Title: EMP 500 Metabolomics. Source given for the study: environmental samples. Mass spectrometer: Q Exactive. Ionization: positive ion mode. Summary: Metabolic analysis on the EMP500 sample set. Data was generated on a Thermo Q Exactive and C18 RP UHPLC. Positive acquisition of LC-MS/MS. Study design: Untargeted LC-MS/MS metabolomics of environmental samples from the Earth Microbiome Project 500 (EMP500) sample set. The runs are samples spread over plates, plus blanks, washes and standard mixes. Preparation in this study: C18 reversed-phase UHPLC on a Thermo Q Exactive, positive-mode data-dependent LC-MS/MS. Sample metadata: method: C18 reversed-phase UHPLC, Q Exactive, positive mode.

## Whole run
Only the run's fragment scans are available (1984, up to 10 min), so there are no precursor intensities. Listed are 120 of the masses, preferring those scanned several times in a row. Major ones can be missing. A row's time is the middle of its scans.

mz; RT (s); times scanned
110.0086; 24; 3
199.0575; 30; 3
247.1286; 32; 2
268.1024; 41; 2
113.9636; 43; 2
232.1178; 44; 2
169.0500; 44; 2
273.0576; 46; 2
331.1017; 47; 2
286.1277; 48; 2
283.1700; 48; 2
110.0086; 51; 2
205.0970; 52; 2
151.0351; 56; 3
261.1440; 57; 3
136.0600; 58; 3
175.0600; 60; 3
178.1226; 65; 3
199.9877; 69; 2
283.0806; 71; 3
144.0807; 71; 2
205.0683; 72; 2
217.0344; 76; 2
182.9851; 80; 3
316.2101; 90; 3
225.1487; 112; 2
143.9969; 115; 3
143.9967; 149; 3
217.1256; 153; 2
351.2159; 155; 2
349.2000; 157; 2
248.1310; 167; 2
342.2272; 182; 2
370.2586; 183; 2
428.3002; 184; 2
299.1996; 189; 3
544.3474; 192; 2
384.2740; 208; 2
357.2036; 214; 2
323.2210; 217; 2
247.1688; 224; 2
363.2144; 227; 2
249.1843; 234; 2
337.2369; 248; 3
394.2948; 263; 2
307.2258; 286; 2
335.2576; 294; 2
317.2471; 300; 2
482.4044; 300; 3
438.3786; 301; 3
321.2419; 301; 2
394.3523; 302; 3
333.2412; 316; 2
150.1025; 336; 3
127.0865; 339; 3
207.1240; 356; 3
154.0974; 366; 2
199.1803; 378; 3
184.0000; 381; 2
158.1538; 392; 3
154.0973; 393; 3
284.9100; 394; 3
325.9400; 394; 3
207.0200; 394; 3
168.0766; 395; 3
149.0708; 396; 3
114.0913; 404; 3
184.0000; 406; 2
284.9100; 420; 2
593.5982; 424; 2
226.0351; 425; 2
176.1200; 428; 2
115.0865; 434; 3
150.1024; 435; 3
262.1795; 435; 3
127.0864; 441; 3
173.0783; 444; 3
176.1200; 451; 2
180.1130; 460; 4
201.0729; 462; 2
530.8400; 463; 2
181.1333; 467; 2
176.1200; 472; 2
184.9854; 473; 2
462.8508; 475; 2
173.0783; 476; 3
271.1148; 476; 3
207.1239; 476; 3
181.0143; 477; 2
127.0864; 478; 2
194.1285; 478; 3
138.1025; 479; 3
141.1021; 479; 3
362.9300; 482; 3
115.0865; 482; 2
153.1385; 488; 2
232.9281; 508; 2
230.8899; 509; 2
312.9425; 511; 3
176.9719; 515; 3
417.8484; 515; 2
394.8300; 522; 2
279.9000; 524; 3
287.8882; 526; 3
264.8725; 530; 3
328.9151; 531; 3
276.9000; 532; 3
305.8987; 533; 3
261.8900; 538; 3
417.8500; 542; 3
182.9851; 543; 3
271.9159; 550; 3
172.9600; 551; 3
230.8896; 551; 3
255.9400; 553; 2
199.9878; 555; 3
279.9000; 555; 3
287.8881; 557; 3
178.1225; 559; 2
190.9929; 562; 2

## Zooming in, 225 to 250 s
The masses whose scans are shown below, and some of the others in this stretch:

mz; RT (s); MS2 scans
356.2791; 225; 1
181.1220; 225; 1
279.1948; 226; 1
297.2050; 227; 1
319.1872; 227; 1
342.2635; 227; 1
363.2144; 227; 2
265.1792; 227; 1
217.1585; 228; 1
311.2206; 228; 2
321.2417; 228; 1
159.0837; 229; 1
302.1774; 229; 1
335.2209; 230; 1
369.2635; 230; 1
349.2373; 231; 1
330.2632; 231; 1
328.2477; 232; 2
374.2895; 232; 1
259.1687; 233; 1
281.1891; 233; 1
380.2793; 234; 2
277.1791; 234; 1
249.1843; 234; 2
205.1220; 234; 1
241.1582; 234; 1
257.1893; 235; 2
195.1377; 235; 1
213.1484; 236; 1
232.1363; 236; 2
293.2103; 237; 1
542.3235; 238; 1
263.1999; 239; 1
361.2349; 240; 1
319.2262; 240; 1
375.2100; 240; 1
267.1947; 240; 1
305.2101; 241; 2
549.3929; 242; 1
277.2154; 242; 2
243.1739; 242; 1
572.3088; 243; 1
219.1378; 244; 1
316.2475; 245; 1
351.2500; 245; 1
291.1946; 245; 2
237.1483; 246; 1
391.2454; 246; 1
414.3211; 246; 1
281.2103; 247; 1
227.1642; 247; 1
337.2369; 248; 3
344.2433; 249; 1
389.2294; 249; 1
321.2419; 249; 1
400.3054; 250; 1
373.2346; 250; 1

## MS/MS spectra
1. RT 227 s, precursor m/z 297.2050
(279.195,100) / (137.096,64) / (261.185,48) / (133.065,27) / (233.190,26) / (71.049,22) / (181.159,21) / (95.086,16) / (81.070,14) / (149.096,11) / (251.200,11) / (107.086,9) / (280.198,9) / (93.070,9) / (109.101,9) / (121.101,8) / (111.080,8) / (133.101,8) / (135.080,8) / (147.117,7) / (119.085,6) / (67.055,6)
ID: C17H29O4+; most likely C17H28O4 as [M+H]+. No structure assigned. Estimated probability 0.81.
Peaks:
  m/z 67.055 C5H7+
  m/z 71.049 C4H7O+
  m/z 81.070 C6H9+
  m/z 93.070 C7H9+
  m/z 95.086 C7H11+
  m/z 107.086 C8H11+
  m/z 109.101 C8H13+
  m/z 111.080 C7H11O+
  m/z 119.085 C9H11+
  m/z 121.101 C9H13+
  m/z 133.065 C9H9O+
  m/z 133.101 C10H13+
  m/z 135.080 C9H11O+
  m/z 137.096 C9H13O+
  m/z 147.117 C11H15+
  m/z 149.096 C10H13O+
  m/z 181.159 C12H21O+
  m/z 233.190 C16H25O+ (CH2O2 + H2O lost)
  m/z 251.200 C16H27O2+ (CH2O2 lost)
  m/z 261.185 C17H25O2+ (2 H2O lost)
  m/z 279.195 C17H27O3+ (H2O lost)

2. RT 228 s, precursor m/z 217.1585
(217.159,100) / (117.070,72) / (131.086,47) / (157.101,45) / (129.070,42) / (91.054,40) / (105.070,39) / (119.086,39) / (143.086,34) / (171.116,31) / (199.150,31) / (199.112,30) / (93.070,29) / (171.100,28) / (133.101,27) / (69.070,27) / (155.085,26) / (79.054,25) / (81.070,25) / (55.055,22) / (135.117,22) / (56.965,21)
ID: Composition C15H21O+; not identified further. Estimated probability 1.00.
Peaks:
  m/z 55.055 C4H7+
  m/z 69.070 C5H9+
  m/z 79.054 C6H7+
  m/z 81.070 C6H9+
  m/z 91.054 C7H7+
  m/z 93.070 C7H9+
  m/z 105.070 C8H9+
  m/z 117.070 C9H9+
  m/z 119.086 C9H11+ (C6H10O lost)
  m/z 129.070 C10H9+ (C5H12O lost)
  m/z 131.086 C10H11+ (C5H10O lost)
  m/z 133.101 C10H13+ (C5H8O lost)
  m/z 135.117 C10H15+ (C5H6O lost)
  m/z 143.086 C11H11+ (C4H10O lost)
  m/z 155.085 C12H11+
  m/z 157.101 C12H13+ (C3H8O lost)
  m/z 171.116 C13H15+ (C2H6O lost)
  m/z 217.159 C15H21O+ precursor

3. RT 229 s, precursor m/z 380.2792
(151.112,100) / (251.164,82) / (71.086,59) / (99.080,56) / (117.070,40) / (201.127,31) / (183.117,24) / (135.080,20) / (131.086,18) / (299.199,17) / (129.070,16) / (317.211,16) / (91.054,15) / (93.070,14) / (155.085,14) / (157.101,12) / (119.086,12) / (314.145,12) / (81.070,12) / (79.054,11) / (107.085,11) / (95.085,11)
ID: Composition C22H38NO4+; not identified further. Estimated probability 0.96.
Peaks:
  m/z 71.086 C5H11+
  m/z 79.054 C6H7+
  m/z 81.070 C6H9+
  m/z 91.054 C7H7+
  m/z 93.070 C7H9+
  m/z 95.085 C7H11+
  m/z 99.080 C6H11O+
  m/z 107.085 C8H11+
  m/z 117.070 C9H9+
  m/z 119.086 C9H11+
  m/z 129.070 C10H9+
  m/z 131.086 C10H11+
  m/z 135.080 C9H11O+
  m/z 151.112 C10H15O+
  m/z 155.085 C12H11+
  m/z 157.101 C12H13+
  m/z 183.117 C14H15+
  m/z 201.127 C14H17O+
  m/z 251.164 C15H23O3+
  m/z 299.199 C20H27O2+
  m/z 317.211 C20H29O3+

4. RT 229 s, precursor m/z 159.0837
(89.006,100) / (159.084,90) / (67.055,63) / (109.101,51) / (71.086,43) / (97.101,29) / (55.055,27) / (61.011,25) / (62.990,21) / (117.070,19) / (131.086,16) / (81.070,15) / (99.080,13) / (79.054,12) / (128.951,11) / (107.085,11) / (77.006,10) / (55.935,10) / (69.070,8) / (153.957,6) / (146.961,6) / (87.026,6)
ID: Ion formula probably C8H15OS+. Estimated probability 0.63.
Peaks:
  m/z 55.055 C4H7+
  m/z 61.011 C2H5S+ (C6H10O lost)
  m/z 62.990 CH3OS+ (C7H12 lost)
  m/z 67.055 C5H7+ (C3H8OS lost)
  m/z 69.070 C5H9+ (C3H6OS lost)
  m/z 71.086 C5H11+ (C3H4OS lost)
  m/z 77.006 C2H5OS+ (C6H10 lost)
  m/z 79.054 C6H7+
  m/z 81.070 C6H9+ (C2H6OS lost)
  m/z 87.026 C4H7S+ (C4H8O lost)
  m/z 89.006 C3H5OS+ (C5H10 lost)
  m/z 97.101 C7H13+ (CH2OS lost)
  m/z 99.080 C6H11O+ (C2H4S lost)
  m/z 107.085 C8H11+
  m/z 109.101 C8H13+ (H2OS lost)
  m/z 159.084 C8H15OS+ precursor

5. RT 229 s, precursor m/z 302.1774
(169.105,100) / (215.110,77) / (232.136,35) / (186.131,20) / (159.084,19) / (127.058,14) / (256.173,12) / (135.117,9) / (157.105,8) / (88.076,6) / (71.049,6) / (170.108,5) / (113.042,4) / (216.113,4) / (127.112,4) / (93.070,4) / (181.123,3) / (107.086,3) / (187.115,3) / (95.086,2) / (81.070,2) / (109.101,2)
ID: C15H28NO3S+; most likely C15H27NO3S as [M+H]+. No structure assigned. Estimated probability 0.95. Likely class: Carboxylic acids and derivatives.
Peaks:
  m/z 71.049 C4H7O+
  m/z 88.076 C4H10NO+
  m/z 113.042 C6H9S+
  m/z 127.058 C7H11S+
  m/z 135.117 C10H15+
  m/z 157.105 C9H17S+
  m/z 159.084 C8H15OS+
  m/z 169.105 C10H17S+
  m/z 186.131 C10H20NS+
  m/z 215.110 C11H19O2S+ (C4H9NO lost)
  m/z 232.136 C11H22NO2S+ (C4H6O lost)
  m/z 256.173 C14H26NOS+ (CH2O2 lost)

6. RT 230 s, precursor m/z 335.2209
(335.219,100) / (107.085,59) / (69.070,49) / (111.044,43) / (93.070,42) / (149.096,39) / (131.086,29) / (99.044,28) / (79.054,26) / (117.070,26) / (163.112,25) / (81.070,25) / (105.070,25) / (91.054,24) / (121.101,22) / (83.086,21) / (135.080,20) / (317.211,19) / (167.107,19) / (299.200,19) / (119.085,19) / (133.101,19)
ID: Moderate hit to 7-hydroxy-1,4a-dimethyl-9-oxo-7-propan-2-yl-2,3,4,4b,5,6,10,10a-octahydrophenanthrene-1-carboxylic acid, CC(C)C1(O)C=C2C(=O)CC3C(C)(C(=O)O)CCCC3(C)C2CC1; C20H30O4 as [M+H]+. The formula is firmer than the structure.
Peaks:
  m/z 69.070 C5H9+
  m/z 79.054 C6H7+
  m/z 81.070 C6H9+
  m/z 91.054 C7H7+
  m/z 93.070 C7H9+
  m/z 105.070 C8H9+
  m/z 107.085 C8H11+
  m/z 117.070 C9H9+
  m/z 119.085 C9H11+
  m/z 121.101 C9H13+
  m/z 131.086 C10H11+
  m/z 133.101 C10H13+
  m/z 135.080 C9H11O+
  m/z 149.096 C10H13O+
  m/z 335.219 C20H31O4+ precursor

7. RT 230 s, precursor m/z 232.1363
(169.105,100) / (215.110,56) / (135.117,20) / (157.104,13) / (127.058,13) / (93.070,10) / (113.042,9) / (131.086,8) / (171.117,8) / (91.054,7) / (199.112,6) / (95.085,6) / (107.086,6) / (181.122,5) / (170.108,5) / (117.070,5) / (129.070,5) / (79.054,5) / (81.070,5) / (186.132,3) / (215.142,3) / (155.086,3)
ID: Composition C11H22NO2S+; not identified further. Estimated probability 0.99.
Peaks:
  m/z 79.054 C6H7+
  m/z 81.070 C6H9+
  m/z 91.054 C7H7+
  m/z 93.070 C7H9+
  m/z 95.085 C7H11+
  m/z 107.086 C8H11+
  m/z 113.042 C6H9S+
  m/z 117.070 C9H9+
  m/z 127.058 C7H11S+
  m/z 131.086 C10H11+
  m/z 135.117 C10H15+
  m/z 157.104 C9H17S+ (C2H5NO2 lost)
  m/z 169.105 C10H17S+ (CH5NO2 lost)
  m/z 181.122 C11H17O2+
  m/z 215.110 C11H19O2S+ (NH3 lost)

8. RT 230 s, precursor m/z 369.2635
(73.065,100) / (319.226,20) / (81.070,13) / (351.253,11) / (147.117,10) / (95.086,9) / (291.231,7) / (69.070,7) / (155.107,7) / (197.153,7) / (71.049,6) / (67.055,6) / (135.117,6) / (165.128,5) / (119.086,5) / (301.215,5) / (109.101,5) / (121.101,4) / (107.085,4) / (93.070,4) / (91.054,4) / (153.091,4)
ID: Composition C21H37O5+; not identified further. Estimated probability 0.99.
Peaks:
  m/z 67.055 C5H7+
  m/z 69.070 C5H9+
  m/z 71.049 C4H7O+
  m/z 73.065 C4H9O+
  m/z 81.070 C6H9+
  m/z 95.086 C7H11+
  m/z 109.101 C8H13+
  m/z 119.086 C9H11+
  m/z 135.117 C10H15+
  m/z 147.117 C11H15+
  m/z 155.107 C9H15O2+
  m/z 165.128 C11H17O+
  m/z 197.153 C12H21O2+
  m/z 291.231 C19H31O2+ (C2H6O3 lost)
  m/z 301.215 C20H29O2+
  m/z 319.226 C20H31O3+
  m/z 351.253 C21H35O4+ (H2O lost)

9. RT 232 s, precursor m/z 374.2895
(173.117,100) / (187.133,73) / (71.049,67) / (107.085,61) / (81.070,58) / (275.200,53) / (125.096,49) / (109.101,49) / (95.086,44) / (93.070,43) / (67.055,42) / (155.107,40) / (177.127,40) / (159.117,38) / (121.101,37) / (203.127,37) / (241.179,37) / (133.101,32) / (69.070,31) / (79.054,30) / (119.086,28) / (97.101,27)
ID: C20H40NO5+; most likely C20H36O5 as [M+NH4]+. No structure assigned. Estimated probability 0.94.
Peaks:
  m/z 67.055 C5H7+
  m/z 69.070 C5H9+
  m/z 71.049 C4H7O+
  m/z 79.054 C6H7+
  m/z 81.070 C6H9+
  m/z 93.070 C7H9+
  m/z 95.086 C7H11+
  m/z 97.101 C7H13+
  m/z 107.085 C8H11+
  m/z 109.101 C8H13+
  m/z 119.086 C9H11+
  m/z 121.101 C9H13+
  m/z 125.096 C8H13O+
  m/z 133.101 C10H13+
  m/z 155.107 C9H15O2+
  m/z 159.117 C12H15+
  m/z 173.117 C9H17O3+
  m/z 177.127 C12H17O+
  m/z 187.133 C10H19O3+
  m/z 203.127 C10H19O4+
  m/z 241.179 C14H25O3+
  m/z 275.200 C18H27O2+

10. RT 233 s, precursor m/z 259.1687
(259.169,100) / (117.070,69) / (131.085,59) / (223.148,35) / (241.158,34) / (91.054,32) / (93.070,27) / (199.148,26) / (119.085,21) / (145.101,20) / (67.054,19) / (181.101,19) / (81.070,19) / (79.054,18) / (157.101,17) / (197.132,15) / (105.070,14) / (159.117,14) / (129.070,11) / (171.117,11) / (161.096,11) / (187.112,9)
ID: Composition C17H23O2+; not identified further. Estimated probability 1.00.
Peaks:
  m/z 67.054 C5H7+
  m/z 79.054 C6H7+
  m/z 81.070 C6H9+
  m/z 91.054 C7H7+
  m/z 93.070 C7H9+
  m/z 105.070 C8H9+
  m/z 117.070 C9H9+
  m/z 119.085 C9H11+
  m/z 129.070 C10H9+
  m/z 131.085 C10H11+
  m/z 145.101 C11H13+
  m/z 157.101 C12H13+
  m/z 159.117 C12H15+
  m/z 161.096 C11H13O+ (C6H10O lost)
  m/z 171.117 C13H15+ (C4H8O2 lost)
  m/z 181.101 C14H13+
  m/z 187.112 C13H15O+ (C4H8O lost)
  m/z 197.132 C15H17+ (C2H6O2 lost)
  m/z 199.148 C15H19+ (C2H4O2 lost)
  m/z 223.148 C17H19+ (2 H2O lost)
  m/z 241.158 C17H21O+ (H2O lost)
  m/z 259.169 C17H23O2+ precursor

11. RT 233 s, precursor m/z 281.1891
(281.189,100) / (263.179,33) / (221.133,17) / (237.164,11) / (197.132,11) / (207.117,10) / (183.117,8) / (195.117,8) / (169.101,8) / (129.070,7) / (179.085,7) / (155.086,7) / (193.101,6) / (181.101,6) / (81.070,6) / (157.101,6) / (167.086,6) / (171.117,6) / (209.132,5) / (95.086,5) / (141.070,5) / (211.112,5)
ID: Composition C20H25O+; not identified further. Estimated probability 0.99.
Peaks:
  m/z 81.070 C6H9+
  m/z 95.086 C7H11+
  m/z 129.070 C10H9+
  m/z 141.070 C11H9+
  m/z 155.086 C12H11+
  m/z 157.101 C12H13+
  m/z 167.086 C13H11+
  m/z 169.101 C13H13+
  m/z 171.117 C13H15+
  m/z 179.085 C14H11+
  m/z 181.101 C14H13+
  m/z 183.117 C14H15+ (C6H10O lost)
  m/z 193.101 C15H13+ (C5H12O lost)
  m/z 195.117 C15H15+ (C5H10O lost)
  m/z 197.132 C15H17+ (C5H8O lost)
  m/z 207.117 C16H15+ (C4H10O lost)
  m/z 209.132 C16H17+ (C4H8O lost)
  m/z 211.112 C15H15O+ (C5H10 lost)
  m/z 221.133 C17H17+ (C3H8O lost)
  m/z 237.164 C18H21+ (C2H4O lost)
  m/z 263.179 C20H23+ (H2O lost)
  m/z 281.189 C20H25O+ precursor

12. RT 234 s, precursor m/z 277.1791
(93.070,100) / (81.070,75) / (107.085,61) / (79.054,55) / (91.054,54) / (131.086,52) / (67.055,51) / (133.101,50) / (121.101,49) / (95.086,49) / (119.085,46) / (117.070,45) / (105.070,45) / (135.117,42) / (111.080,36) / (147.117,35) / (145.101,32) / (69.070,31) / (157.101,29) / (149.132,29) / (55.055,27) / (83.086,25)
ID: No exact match. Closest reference: Oxandrolone, CC12COC(=O)CC1CCC1C2CCC2(C)C1CCC2(C)O ([M+H]+ 307.2268), shifted by -30.0470 (-C2H6). Ion C17H25O3+, neutral C17H24O3. Treat the relationship as a lead only.
Peaks:
  m/z 55.055 C4H7+
  m/z 67.055 C5H7+
  m/z 69.070 C5H9+
  m/z 79.054 C6H7+
  m/z 81.070 C6H9+
  m/z 83.086 C6H11+
  m/z 91.054 C7H7+
  m/z 93.070 C7H9+
  m/z 95.086 C7H11+
  m/z 105.070 C8H9+
  m/z 107.085 C8H11+
  m/z 111.080 C7H11O+
  m/z 117.070 C9H9+
  m/z 119.085 C9H11+
  m/z 121.101 C9H13+
  m/z 131.086 C10H11+
  m/z 133.101 C10H13+
  m/z 135.117 C10H15+
  m/z 145.101 C11H13+
  m/z 147.117 C11H15+
  m/z 149.132 C11H17+
  m/z 157.101 C12H13+

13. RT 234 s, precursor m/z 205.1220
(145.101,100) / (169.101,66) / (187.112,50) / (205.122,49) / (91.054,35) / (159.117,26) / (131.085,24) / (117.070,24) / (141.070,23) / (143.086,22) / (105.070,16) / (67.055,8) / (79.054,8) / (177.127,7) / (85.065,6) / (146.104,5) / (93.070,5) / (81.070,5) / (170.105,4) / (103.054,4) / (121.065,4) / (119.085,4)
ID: Composition C13H17O2+; not identified further. Estimated probability 0.99.
Peaks:
  m/z 67.055 C5H7+
  m/z 79.054 C6H7+
  m/z 81.070 C6H9+
  m/z 85.065 C5H9O+
  m/z 91.054 C7H7+
  m/z 93.070 C7H9+
  m/z 103.054 C8H7+
  m/z 105.070 C8H9+
  m/z 117.070 C9H9+ (C4H8O2 lost)
  m/z 121.065 C8H9O+ (C5H8O lost)
  m/z 131.085 C10H11+ (C3H6O2 lost)
  m/z 141.070 C11H9+
  m/z 143.086 C11H11+ (C2H6O2 lost)
  m/z 145.101 C11H13+ (C2H4O2 lost)
  m/z 159.117 C12H15+ (CH2O2 lost)
  m/z 169.101 C13H13+ (2 H2O lost)
  m/z 177.127 C12H17O+ (CO lost)
  m/z 187.112 C13H15O+ (H2O lost)
  m/z 205.122 C13H17O2+ precursor

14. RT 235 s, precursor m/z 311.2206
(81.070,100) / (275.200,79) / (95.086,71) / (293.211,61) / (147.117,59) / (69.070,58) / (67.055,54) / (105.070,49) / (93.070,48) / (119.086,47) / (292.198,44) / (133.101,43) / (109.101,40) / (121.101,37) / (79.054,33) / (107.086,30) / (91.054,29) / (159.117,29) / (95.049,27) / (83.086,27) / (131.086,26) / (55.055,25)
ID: Composition C18H31O4+; not identified further. Estimated probability 1.00.
Peaks:
  m/z 55.055 C4H7+
  m/z 67.055 C5H7+
  m/z 69.070 C5H9+
  m/z 79.054 C6H7+
  m/z 81.070 C6H9+
  m/z 83.086 C6H11+
  m/z 91.054 C7H7+
  m/z 93.070 C7H9+
  m/z 95.049 C6H7O+
  m/z 95.086 C7H11+
  m/z 105.070 C8H9+
  m/z 107.086 C8H11+
  m/z 109.101 C8H13+
  m/z 119.086 C9H11+
  m/z 121.101 C9H13+
  m/z 131.086 C10H11+
  m/z 133.101 C10H13+
  m/z 147.117 C11H15+
  m/z 159.117 C12H15+
  m/z 275.200 C18H27O2+ (2 H2O lost)
  m/z 293.211 C18H29O3+ (H2O lost)

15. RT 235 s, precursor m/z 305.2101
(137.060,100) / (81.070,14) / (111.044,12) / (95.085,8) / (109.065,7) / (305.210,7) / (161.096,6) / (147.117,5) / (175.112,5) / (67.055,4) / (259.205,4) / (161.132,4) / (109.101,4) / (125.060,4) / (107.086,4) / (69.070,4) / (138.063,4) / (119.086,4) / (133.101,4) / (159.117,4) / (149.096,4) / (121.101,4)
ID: Composition C19H29O3+; not identified further. Estimated probability 0.98.
Peaks:
  m/z 67.055 C5H7+
  m/z 69.070 C5H9+
  m/z 81.070 C6H9+
  m/z 95.085 C7H11+
  m/z 107.086 C8H11+
  m/z 109.065 C7H9O+
  m/z 109.101 C8H13+
  m/z 111.044 C6H7O2+
  m/z 125.060 C7H9O2+
  m/z 137.060 C8H9O2+
  m/z 147.117 C11H15+
  m/z 161.096 C11H13O+
  m/z 161.132 C12H17+
  m/z 175.112 C12H15O+
  m/z 259.205 C18H27O+ (CH2O2 lost)
  m/z 305.210 C19H29O3+ precursor

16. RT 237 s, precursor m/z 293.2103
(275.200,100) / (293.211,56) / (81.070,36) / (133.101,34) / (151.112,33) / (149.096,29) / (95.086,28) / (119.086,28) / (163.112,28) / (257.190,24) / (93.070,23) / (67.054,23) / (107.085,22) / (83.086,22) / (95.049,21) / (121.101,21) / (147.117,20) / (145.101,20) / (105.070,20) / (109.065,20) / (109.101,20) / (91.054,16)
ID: Composition C18H29O3+; not identified further. Estimated probability 1.00.
Peaks:
  m/z 67.054 C5H7+
  m/z 81.070 C6H9+
  m/z 83.086 C6H11+
  m/z 91.054 C7H7+
  m/z 93.070 C7H9+
  m/z 95.049 C6H7O+
  m/z 95.086 C7H11+
  m/z 105.070 C8H9+
  m/z 107.085 C8H11+
  m/z 109.065 C7H9O+
  m/z 109.101 C8H13+
  m/z 119.086 C9H11+
  m/z 121.101 C9H13+
  m/z 133.101 C10H13+
  m/z 145.101 C11H13+
  m/z 147.117 C11H15+
  m/z 149.096 C10H13O+
  m/z 151.112 C10H15O+
  m/z 163.112 C11H15O+
  m/z 257.190 C18H25O+ (2 H2O lost)
  m/z 275.200 C18H27O2+ (H2O lost)
  m/z 293.211 C18H29O3+ precursor

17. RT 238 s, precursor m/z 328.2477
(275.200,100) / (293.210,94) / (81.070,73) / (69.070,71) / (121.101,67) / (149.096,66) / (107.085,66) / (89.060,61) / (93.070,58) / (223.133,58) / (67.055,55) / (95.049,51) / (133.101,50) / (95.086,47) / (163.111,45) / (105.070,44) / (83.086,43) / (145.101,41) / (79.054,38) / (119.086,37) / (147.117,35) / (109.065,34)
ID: C18H34NO4+; most likely C18H30O4 as [M+NH4]+. No structure assigned. Estimated probability 0.96.
Peaks:
  m/z 67.055 C5H7+
  m/z 69.070 C5H9+
  m/z 79.054 C6H7+
  m/z 81.070 C6H9+
  m/z 83.086 C6H11+
  m/z 93.070 C7H9+
  m/z 95.049 C6H7O+
  m/z 95.086 C7H11+
  m/z 105.070 C8H9+
  m/z 107.085 C8H11+
  m/z 109.065 C7H9O+
  m/z 119.086 C9H11+
  m/z 121.101 C9H13+
  m/z 133.101 C10H13+
  m/z 145.101 C11H13+
  m/z 147.117 C11H15+
  m/z 149.096 C10H13O+
  m/z 163.111 C11H15O+
  m/z 275.200 C18H27O2+ (2 H2O + NH3 lost)
  m/z 293.210 C18H29O3+ (H2O + NH3 lost)

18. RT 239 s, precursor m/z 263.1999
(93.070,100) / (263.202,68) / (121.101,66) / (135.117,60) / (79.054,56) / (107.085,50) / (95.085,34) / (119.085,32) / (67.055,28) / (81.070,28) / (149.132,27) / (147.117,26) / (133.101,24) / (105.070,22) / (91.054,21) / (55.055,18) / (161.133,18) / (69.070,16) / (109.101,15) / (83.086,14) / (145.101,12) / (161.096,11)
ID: Tentatively the lipid FA 17:3;O (C17H28O3, [M+H-H2O]+). Estimated probability 0.56.
Peaks:
  m/z 55.055 C4H7+
  m/z 67.055 C5H7+
  m/z 69.070 C5H9+
  m/z 79.054 C6H7+
  m/z 81.070 C6H9+
  m/z 83.086 C6H11+
  m/z 91.054 C7H7+
  m/z 93.070 C7H9+
  m/z 95.085 C7H11+
  m/z 105.070 C8H9+
  m/z 107.085 C8H11+
  m/z 109.101 C8H13+
  m/z 119.085 C9H11+
  m/z 121.101 C9H13+
  m/z 133.101 C10H13+
  m/z 135.117 C10H15+
  m/z 145.101 C11H13+
  m/z 147.117 C11H15+
  m/z 149.132 C11H17+
  m/z 161.096 C11H13O+
  m/z 161.133 C12H17+
  m/z 263.202 C17H27O2+ precursor

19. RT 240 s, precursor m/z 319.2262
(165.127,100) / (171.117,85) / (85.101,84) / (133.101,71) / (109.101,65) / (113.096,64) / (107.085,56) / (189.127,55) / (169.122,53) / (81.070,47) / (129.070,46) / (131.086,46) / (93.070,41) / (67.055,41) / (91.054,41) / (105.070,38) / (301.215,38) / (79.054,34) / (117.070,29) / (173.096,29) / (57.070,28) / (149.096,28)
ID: Composition C20H31O3+; not identified further. Estimated probability 1.00.
Peaks:
  m/z 57.070 C4H9+
  m/z 67.055 C5H7+
  m/z 79.054 C6H7+
  m/z 81.070 C6H9+
  m/z 85.101 C6H13+
  m/z 91.054 C7H7+
  m/z 93.070 C7H9+
  m/z 105.070 C8H9+
  m/z 107.085 C8H11+
  m/z 109.101 C8H13+
  m/z 113.096 C7H13O+
  m/z 117.070 C9H9+
  m/z 129.070 C10H9+
  m/z 131.086 C10H11+
  m/z 133.101 C10H13+
  m/z 149.096 C10H13O+
  m/z 165.127 C11H17O+
  m/z 169.122 C10H17O2+
  m/z 171.117 C13H15+
  m/z 173.096 C12H13O+
  m/z 189.127 C13H17O+
  m/z 301.215 C20H29O2+ (H2O lost)

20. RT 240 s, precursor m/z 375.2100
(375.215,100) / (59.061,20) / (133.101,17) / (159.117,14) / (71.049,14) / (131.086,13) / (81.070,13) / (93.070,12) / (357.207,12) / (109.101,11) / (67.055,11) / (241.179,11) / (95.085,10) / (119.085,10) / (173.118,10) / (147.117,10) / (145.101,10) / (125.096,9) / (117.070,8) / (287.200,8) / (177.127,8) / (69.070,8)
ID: Fragments with one fitting formula: 173.118 C9H17O3+, 159.117 C12H15+, 147.117 C11H15+, 145.101 C11H13+, 133.101 C10H13+, 131.086 C10H11+, 125.096 C8H13O+, 119.085 C9H11+, 117.070 C9H9+, 109.101 C8H13+, 95.085 C7H11+, 93.070 C7H9+, 81.070 C6H9+, 71.049 C4H7O+, 69.070 C5H9+, 67.055 C5H7+, 59.061 C2H7N2+.

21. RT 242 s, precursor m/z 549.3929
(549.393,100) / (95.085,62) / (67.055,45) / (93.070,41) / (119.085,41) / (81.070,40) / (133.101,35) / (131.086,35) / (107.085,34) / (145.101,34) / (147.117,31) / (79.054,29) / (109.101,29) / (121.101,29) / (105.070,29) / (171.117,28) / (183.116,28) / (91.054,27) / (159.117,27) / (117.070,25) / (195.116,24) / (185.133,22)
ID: Formula candidates: C36H53O4+ 0.77; C28H57N2O6S+ 0.15. If C36H53O4+: fragments: 195.116 C15H15+, 185.133 C14H17+, 183.116 C14H15+, 171.117 C13H15+, 159.117 C12H15+, 147.117 C11H15+, 145.101 C11H13+, 133.101 C10H13+, 131.086 C10H11+, 121.101 C9H13+, 119.085 C9H11+, 117.070 C9H9+, 109.101 C8H13+, 107.085 C8H11+, 105.070 C8H9+, 95.085 C7H11+, 93.070 C7H9+, 91.054 C7H7+, 81.070 C6H9+, 79.054 C6H7+, 67.055 C5H7+.

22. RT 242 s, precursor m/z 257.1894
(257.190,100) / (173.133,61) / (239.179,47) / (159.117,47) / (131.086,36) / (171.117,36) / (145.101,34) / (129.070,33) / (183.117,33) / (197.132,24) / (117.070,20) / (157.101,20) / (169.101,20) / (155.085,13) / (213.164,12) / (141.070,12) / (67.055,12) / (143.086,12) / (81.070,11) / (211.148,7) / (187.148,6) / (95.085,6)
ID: Composition C18H25O+; not identified further. Estimated probability 1.00.
Peaks:
  m/z 67.055 C5H7+
  m/z 81.070 C6H9+
  m/z 95.085 C7H11+
  m/z 117.070 C9H9+
  m/z 129.070 C10H9+
  m/z 131.086 C10H11+
  m/z 141.070 C11H9+
  m/z 143.086 C11H11+
  m/z 145.101 C11H13+
  m/z 155.085 C12H11+
  m/z 157.101 C12H13+
  m/z 159.117 C12H15+ (C6H10O lost)
  m/z 169.101 C13H13+ (C5H12O lost)
  m/z 171.117 C13H15+ (C5H10O lost)
  m/z 173.133 C13H17+ (C5H8O lost)
  m/z 183.117 C14H15+ (C4H10O lost)
  m/z 187.148 C14H19+ (C4H6O lost)
  m/z 197.132 C15H17+ (C3H8O lost)
  m/z 211.148 C16H19+ (C2H6O lost)
  m/z 213.164 C16H21+ (C2H4O lost)
  m/z 239.179 C18H23+ (H2O lost)
  m/z 257.190 C18H25O+ precursor

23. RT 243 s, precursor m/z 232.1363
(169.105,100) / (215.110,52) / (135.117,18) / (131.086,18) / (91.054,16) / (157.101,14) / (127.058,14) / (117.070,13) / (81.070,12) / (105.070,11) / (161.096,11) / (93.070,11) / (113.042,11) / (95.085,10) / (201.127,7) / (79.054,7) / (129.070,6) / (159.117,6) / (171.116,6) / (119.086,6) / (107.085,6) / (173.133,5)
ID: Composition C11H22NO2S+; not identified further. Estimated probability 0.99. Likely class: Carboxylic acids and derivatives.
Peaks:
  m/z 79.054 C6H7+
  m/z 81.070 C6H9+
  m/z 91.054 C7H7+
  m/z 93.070 C7H9+
  m/z 95.085 C7H11+
  m/z 105.070 C8H9+
  m/z 107.085 C8H11+
  m/z 113.042 C6H9S+
  m/z 117.070 C9H9+
  m/z 119.086 C9H11+
  m/z 127.058 C7H11S+
  m/z 131.086 C10H11+
  m/z 135.117 C10H15+
  m/z 169.105 C10H17S+ (CH5NO2 lost)
  m/z 215.110 C11H19O2S+ (NH3 lost)

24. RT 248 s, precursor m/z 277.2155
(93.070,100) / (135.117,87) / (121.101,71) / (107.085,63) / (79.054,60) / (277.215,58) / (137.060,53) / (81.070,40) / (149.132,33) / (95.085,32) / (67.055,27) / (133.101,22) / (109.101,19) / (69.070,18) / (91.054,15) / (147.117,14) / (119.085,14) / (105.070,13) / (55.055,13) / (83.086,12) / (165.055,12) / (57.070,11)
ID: Composition C18H29O2+; not identified further. Estimated probability 1.00.
Peaks:
  m/z 55.055 C4H7+
  m/z 57.070 C4H9+
  m/z 67.055 C5H7+
  m/z 69.070 C5H9+
  m/z 79.054 C6H7+
  m/z 81.070 C6H9+
  m/z 83.086 C6H11+
  m/z 91.054 C7H7+
  m/z 93.070 C7H9+
  m/z 95.085 C7H11+
  m/z 105.070 C8H9+
  m/z 107.085 C8H11+
  m/z 109.101 C8H13+
  m/z 119.085 C9H11+
  m/z 121.101 C9H13+
  m/z 133.101 C10H13+
  m/z 135.117 C10H15+
  m/z 137.060 C8H9O2+
  m/z 147.117 C11H15+
  m/z 149.132 C11H17+
  m/z 277.215 C18H29O2+ precursor

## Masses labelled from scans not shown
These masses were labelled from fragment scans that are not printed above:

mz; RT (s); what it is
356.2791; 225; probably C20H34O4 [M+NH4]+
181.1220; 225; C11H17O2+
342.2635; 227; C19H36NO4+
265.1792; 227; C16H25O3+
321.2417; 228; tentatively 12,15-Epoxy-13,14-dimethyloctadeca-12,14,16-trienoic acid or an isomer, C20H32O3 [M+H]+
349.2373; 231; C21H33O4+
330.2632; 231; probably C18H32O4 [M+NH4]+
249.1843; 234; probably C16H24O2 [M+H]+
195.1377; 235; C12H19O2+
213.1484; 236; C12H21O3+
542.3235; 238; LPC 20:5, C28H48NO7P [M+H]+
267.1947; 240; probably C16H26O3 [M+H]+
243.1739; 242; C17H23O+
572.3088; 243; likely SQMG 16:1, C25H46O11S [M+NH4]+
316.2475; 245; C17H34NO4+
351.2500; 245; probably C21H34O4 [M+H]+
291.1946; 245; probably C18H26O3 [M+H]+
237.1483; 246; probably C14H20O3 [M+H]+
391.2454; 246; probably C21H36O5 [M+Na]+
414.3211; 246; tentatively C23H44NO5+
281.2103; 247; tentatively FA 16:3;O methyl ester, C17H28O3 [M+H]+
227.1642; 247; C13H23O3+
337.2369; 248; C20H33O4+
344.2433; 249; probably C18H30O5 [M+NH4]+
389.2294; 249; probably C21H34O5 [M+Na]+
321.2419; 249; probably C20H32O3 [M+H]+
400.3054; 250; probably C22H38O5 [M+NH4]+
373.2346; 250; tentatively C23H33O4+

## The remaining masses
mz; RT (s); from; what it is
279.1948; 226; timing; probably [M+H-H2O]+ of the molecule that gives 297.2050 (C17H28O4)
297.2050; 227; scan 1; probably C17H28O4 [M+H]+
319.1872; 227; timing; probably [M+Na]+ of the molecule that gives 297.2050 (C17H28O4)
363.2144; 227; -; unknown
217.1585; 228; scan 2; C15H21O+
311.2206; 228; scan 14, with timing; probably [M+H]+ of the molecule that gives 328.2477 (C18H30O4)
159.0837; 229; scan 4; tentatively C8H15OS+
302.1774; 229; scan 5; probably C15H27NO3S [M+H]+
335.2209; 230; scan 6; tentatively 7-hydroxy-1,4a-dimethyl-9-oxo-7-propan-2-yl-2,3,4,4b,5,6,10,10a-octahydrophenanthrene-1-carboxylic acid or an isomer, C20H30O4 [M+H]+
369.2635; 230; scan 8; C21H37O5+
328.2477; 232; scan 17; probably C18H30O4 [M+NH4]+
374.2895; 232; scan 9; probably C20H36O5 [M+NH4]+
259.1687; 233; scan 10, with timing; probably [M+H-H2O]+ of the molecule that gives 277.1791 (C17H24O3)
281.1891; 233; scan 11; C20H25O+
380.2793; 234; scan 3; C22H38NO4+
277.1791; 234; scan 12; probably C17H24O3 [M+H]+
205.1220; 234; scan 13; C13H17O2+
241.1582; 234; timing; probably [M+H-2H2O]+ of the molecule that gives 277.1791 (C17H24O3)
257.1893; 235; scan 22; C18H25O+
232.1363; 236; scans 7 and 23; C11H22NO2S+
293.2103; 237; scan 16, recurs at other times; C18H29O3+ (perhaps background, or a peak's tail)
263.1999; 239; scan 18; tentatively FA 17:3;O, C17H28O3 [M+H-H2O]+
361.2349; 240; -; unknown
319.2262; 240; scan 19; C20H31O3+
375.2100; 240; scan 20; unknown
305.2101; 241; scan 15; C19H29O3+
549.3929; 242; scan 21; unknown
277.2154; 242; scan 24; C18H29O2+
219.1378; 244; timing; probably [M+H-H2O]+ of the molecule that gives 237.1483 (C14H20O3)

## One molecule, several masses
- At 227 s, 3 masses probably come from one molecule, C17H28O4: 297.2050 [M+H]+, 319.1872 [M+Na]+ and 279.1948 [M+H-H2O]+.
- At 232 s, 2 masses probably come from one molecule, C18H30O4: 328.2477 [M+NH4]+ and 311.2206 [M+H]+.
- At 234 s, 3 masses probably come from one molecule, C17H24O3: 277.1791 [M+H]+, 259.1687 [M+H-H2O]+ and 241.1582 [M+H-2H2O]+.
- At 246 s, 2 masses probably come from one molecule, C14H20O3: 237.1483 [M+H]+ and 219.1378 [M+H-H2O]+.